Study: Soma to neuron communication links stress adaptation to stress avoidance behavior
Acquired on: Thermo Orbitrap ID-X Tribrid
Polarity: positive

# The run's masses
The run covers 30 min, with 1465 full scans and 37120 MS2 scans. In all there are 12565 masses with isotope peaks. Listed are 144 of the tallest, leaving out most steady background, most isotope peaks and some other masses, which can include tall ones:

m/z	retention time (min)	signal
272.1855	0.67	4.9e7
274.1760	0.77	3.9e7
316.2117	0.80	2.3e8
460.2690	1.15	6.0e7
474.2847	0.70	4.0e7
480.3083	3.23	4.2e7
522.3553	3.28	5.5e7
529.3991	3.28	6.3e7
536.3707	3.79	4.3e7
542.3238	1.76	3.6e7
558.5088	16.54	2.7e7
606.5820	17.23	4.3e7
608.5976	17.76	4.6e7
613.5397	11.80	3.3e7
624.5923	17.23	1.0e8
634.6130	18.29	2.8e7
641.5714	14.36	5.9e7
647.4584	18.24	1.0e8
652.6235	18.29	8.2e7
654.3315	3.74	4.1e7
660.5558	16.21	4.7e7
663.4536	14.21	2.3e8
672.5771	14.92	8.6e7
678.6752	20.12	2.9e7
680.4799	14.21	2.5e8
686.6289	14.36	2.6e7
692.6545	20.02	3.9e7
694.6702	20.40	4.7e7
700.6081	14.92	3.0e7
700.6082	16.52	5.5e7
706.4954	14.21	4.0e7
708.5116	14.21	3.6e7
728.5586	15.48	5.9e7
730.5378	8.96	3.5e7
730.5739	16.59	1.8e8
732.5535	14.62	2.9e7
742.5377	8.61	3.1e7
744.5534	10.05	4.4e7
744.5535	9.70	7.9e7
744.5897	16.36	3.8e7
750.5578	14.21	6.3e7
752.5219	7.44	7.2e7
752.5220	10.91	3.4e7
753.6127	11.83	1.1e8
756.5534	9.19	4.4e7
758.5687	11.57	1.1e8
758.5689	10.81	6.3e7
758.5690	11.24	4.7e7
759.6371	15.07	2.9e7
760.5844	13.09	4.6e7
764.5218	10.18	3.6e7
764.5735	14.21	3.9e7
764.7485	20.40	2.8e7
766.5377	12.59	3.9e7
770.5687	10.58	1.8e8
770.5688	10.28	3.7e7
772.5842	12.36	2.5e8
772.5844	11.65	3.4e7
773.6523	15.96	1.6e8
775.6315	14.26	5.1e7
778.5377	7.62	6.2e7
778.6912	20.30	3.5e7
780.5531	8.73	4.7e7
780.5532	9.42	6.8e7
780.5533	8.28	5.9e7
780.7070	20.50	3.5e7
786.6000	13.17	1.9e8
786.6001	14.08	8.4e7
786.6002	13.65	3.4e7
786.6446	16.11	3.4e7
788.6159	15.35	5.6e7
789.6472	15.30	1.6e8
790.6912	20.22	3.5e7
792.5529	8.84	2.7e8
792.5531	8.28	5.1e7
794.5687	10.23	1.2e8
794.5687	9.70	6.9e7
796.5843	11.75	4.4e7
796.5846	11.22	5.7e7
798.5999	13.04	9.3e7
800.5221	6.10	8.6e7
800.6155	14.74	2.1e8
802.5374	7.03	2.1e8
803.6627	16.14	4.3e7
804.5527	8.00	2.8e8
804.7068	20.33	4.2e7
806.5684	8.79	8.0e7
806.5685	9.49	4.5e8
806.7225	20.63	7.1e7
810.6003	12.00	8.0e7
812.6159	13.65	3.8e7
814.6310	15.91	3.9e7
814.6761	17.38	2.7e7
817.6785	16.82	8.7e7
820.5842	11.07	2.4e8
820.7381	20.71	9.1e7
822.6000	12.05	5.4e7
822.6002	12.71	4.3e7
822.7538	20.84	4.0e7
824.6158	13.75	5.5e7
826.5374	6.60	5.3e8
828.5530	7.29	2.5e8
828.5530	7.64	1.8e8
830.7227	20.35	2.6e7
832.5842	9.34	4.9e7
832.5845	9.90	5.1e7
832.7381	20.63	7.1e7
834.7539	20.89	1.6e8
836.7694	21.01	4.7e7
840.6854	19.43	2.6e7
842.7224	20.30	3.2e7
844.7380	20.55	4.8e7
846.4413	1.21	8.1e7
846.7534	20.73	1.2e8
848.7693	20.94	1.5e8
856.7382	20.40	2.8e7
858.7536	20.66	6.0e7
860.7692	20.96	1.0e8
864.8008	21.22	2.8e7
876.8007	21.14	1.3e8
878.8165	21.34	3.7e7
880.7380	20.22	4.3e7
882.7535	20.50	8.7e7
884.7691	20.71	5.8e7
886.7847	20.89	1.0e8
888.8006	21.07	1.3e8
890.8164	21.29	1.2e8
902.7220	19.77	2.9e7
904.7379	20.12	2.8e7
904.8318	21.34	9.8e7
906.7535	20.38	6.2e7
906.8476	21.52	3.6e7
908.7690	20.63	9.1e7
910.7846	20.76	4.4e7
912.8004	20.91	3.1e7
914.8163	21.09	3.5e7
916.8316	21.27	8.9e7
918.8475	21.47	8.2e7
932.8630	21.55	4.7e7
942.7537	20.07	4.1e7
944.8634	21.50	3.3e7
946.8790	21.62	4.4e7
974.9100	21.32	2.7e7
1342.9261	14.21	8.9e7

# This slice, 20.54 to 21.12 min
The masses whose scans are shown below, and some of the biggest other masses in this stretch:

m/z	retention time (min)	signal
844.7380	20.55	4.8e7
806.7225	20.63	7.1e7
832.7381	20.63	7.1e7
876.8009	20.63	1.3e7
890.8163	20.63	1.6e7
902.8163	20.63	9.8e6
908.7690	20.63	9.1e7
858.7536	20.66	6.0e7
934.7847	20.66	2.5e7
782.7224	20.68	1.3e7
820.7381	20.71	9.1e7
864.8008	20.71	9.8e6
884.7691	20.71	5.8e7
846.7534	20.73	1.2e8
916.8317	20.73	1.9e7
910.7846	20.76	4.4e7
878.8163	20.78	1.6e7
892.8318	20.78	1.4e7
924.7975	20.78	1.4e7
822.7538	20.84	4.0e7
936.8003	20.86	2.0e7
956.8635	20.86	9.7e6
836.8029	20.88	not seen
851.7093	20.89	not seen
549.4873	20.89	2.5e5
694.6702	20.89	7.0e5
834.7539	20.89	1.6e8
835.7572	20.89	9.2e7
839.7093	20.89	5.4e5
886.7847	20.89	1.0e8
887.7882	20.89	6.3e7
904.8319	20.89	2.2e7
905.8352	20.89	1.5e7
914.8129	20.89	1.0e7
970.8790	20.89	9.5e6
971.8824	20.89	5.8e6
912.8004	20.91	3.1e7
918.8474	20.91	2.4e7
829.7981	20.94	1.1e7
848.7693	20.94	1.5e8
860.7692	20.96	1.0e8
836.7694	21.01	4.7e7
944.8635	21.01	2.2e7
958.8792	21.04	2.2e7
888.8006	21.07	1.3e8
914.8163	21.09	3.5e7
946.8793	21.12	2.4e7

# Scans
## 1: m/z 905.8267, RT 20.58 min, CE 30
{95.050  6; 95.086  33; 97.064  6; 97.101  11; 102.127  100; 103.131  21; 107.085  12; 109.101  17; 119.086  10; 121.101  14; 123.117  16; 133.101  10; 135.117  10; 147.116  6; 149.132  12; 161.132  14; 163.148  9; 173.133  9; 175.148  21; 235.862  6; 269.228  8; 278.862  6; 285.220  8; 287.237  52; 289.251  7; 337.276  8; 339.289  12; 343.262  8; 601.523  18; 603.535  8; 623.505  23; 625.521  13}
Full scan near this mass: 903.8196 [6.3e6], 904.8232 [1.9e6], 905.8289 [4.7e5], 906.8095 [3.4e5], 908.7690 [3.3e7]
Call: Ion formula C56H109N2O6+; adduct and structure open. Another ion of the same compound would help confirm this. (p = 0.93)

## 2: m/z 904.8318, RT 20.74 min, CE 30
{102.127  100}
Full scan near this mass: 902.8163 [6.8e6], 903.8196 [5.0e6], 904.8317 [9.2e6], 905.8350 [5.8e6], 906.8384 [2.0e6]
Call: Ion formula probably C57H110NO6+. (p = 0.82) Class: Glycerolipids.

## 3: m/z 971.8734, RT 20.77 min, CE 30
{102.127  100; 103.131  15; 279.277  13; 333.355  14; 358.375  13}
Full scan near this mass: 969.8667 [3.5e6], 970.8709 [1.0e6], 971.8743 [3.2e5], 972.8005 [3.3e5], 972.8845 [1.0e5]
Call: Ion formula probably C61H115N2O6+. Another ion of the same compound would help confirm this. (p = 0.83)

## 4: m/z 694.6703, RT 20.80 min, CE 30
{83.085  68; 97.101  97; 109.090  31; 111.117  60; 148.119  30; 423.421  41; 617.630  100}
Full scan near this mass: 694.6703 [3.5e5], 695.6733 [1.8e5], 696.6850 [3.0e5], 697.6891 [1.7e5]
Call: Ion formula probably C44H88NO4+. This scan alone may not settle the call. (p = 0.88)

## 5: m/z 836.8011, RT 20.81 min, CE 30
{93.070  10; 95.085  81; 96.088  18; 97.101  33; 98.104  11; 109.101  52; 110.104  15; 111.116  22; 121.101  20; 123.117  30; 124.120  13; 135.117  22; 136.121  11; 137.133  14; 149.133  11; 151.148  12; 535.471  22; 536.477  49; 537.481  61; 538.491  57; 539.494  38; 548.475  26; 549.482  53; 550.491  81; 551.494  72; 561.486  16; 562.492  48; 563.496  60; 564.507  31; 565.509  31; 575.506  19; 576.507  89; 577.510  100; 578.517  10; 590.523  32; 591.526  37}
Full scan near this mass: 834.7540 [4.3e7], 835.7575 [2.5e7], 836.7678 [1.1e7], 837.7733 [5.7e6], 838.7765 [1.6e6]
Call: Low-mass fragments fit 135.117 C10H15+, 123.117 C9H15+, 109.101 C8H13+, 97.101 C7H13+, 95.085 C7H11+.

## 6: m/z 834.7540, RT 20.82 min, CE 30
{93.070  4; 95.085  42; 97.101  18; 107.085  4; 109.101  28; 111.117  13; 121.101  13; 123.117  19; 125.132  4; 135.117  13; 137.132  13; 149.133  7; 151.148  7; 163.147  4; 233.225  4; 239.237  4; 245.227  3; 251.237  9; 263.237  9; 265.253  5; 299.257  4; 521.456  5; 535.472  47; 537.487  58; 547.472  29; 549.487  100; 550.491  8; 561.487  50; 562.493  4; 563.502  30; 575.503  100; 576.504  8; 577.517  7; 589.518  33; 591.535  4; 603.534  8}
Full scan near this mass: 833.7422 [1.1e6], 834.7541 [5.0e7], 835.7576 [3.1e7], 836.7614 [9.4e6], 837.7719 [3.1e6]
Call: [M+NH4]+ of TG 49:2, C52H96O6 (rule-based lipid annotation).

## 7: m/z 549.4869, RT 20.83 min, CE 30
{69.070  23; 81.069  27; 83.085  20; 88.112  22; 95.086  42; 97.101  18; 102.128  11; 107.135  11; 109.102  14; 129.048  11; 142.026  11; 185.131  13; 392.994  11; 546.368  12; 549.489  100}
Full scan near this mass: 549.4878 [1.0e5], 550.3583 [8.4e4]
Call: Comes out with scan 6, which has this ion among its fragments, so it may be a piece broken off in the ion source. Going by this scan only: Ion formula probably C35H65O4+. (p = 0.86) Class: Glycerolipids.

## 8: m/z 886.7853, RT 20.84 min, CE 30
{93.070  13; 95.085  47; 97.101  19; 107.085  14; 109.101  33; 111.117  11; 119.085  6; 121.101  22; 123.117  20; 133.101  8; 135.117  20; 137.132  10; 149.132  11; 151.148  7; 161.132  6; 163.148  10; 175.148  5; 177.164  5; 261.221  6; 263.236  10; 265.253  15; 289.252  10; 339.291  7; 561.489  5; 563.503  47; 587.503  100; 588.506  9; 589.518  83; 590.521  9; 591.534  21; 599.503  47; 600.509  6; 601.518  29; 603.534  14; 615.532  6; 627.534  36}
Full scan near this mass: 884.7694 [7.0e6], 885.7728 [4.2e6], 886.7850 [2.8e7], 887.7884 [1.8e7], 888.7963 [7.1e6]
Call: [M+NH4]+ of TG 53:4, C56H100O6 (rule-based lipid annotation).

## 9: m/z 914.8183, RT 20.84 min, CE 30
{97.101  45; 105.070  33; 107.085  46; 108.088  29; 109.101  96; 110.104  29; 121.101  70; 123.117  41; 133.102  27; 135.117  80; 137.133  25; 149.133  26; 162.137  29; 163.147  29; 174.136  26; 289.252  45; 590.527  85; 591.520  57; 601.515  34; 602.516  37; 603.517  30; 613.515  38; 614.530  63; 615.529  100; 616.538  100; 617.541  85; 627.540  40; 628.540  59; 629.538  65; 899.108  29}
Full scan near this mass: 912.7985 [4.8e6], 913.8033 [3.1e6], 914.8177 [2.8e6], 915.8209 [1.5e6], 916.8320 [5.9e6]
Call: Ion formula probably C58H108NO6+. (p = 0.81) Class: Glycerolipids.

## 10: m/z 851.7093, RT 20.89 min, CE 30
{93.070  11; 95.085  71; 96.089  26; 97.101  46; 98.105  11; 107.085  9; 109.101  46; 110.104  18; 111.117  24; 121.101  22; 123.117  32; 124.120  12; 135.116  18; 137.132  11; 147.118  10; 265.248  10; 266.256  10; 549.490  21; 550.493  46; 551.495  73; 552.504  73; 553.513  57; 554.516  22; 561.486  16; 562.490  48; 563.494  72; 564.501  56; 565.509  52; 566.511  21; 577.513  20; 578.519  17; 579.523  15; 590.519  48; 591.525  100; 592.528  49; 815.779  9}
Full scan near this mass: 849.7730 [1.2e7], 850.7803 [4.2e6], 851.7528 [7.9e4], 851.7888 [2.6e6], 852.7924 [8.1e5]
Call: Ion formula probably C53H96NaO6+. This scan alone may not settle the call.

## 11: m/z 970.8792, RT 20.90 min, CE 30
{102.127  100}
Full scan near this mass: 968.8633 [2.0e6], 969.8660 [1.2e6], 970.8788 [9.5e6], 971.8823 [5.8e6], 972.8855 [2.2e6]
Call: Ion formula probably C62H116NO6+. (p = 0.65)

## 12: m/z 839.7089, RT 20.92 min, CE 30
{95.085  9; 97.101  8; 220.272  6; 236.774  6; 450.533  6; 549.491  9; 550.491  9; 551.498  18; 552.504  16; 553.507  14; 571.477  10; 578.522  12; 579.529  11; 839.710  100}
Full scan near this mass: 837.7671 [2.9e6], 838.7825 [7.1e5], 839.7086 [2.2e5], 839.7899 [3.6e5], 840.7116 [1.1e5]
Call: Comes out with scan 6, and the two masses fit one molecule, C52H96O6, as [M+NH4]+ there and [M+Na]+ here. So this ion is probably C52H96NaO6+.

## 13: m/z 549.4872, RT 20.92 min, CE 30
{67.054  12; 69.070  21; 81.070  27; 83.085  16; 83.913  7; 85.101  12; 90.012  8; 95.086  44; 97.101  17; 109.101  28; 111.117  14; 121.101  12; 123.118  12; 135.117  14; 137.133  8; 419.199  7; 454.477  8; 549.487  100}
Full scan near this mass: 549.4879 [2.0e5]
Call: Comes out with scan 6, which has this ion among its fragments, so it may be a piece formed before the scan. Without that clue: Ion formula C35H65O4+; adduct and structure open. (p = 1.00) Class: Glycerolipids.

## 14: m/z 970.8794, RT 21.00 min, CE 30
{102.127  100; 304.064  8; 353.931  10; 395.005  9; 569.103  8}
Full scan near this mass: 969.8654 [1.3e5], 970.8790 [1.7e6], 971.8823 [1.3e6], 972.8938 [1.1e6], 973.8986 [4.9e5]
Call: Ion formula C62H116NO6+; adduct and structure open. (p = 0.93) Class: Glycerolipids.

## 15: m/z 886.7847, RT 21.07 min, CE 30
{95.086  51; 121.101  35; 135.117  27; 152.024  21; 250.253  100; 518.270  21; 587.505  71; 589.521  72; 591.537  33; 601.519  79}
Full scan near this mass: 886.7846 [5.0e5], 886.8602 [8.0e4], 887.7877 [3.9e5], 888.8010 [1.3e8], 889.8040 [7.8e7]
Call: Lipid: TG 53:4 (C56H100O6, [M+NH4]+). Only the total of carbons and double bonds is known.

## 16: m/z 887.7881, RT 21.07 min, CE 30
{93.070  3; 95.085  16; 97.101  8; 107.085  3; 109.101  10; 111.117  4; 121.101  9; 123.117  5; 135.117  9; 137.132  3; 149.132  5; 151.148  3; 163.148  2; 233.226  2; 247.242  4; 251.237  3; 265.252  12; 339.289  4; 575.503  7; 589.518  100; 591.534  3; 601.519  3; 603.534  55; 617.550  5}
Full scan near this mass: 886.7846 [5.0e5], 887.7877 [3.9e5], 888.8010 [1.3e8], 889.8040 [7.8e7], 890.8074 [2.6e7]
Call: Ion formula probably C56H104NO6+.

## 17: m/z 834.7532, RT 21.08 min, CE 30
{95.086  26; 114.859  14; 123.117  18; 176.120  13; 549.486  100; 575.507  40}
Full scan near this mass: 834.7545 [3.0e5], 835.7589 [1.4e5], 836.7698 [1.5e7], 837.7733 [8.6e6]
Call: Likely formula C52H96O6 ([M+NH4]+, ion C52H100NO6+). (p = 0.96) Class: Glycerolipids.

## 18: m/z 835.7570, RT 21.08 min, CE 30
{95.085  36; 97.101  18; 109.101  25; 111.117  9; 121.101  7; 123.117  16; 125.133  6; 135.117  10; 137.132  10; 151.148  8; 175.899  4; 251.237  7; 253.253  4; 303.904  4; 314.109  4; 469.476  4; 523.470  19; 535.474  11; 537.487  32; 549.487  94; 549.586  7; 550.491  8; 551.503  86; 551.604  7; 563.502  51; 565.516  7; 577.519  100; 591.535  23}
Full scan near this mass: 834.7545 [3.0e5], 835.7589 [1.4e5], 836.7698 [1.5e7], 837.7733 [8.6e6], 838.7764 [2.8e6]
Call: Ion formula probably C52H100NO6+.

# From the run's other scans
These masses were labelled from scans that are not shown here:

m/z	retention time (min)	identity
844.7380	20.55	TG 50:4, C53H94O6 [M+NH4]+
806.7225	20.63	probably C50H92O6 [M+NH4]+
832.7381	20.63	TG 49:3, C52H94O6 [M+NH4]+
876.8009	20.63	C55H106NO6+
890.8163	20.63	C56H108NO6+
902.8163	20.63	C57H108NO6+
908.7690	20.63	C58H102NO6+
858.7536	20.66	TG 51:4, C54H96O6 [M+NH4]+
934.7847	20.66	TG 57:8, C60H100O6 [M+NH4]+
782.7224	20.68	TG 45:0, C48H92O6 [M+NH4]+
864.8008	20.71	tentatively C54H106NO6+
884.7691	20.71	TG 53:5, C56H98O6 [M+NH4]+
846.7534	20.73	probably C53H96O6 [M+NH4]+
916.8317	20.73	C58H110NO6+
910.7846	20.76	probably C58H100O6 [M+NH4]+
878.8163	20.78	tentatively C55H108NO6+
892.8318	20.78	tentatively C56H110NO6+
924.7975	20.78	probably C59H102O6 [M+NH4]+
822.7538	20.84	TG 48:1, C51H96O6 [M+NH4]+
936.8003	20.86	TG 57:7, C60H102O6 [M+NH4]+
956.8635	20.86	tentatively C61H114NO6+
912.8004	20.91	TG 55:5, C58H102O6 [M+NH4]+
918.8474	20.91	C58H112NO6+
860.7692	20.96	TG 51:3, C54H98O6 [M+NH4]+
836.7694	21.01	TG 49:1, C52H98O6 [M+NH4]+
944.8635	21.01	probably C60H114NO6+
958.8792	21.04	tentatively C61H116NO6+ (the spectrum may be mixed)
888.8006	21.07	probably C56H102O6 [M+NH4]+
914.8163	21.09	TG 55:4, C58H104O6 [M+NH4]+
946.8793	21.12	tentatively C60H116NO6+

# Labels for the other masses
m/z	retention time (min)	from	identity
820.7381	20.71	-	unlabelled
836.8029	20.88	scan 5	unlabelled
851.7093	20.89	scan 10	tentatively C53H96NaO6+ (not in the survey scan, so doubtful)
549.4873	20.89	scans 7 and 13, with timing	C35H65O4+, probably an in-source fragment of the molecule that gives 834.7539 (TG 49:2)
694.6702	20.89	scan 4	tentatively C44H88NO4+
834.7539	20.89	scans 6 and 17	TG 49:2, C52H96O6 [M+NH4]+
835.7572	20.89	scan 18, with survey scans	probably an isotope peak of 834.7539
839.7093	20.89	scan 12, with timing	probably [M+Na]+ of the molecule that gives 834.7539 (TG 49:2)
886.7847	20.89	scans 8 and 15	TG 53:4, C56H100O6 [M+NH4]+
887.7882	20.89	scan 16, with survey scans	probably an isotope peak of 886.7847
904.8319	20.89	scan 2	tentatively C57H110NO6+
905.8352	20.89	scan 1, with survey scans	probably an isotope peak of 904.8319, and not the ion that its scan alone suggests
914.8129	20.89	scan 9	tentatively C58H108NO6+
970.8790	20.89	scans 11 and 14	tentatively C62H116NO6+
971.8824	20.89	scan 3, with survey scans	probably an isotope peak of 970.8790, and not the ion that its scan alone suggests
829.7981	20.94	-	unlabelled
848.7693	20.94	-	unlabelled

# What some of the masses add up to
- At 20.89 min, 3 masses probably come from one molecule, TG 49:2 (C52H96O6): 834.7539 [M+NH4]+, 839.7093 [M+Na]+ and 549.4873 fragment.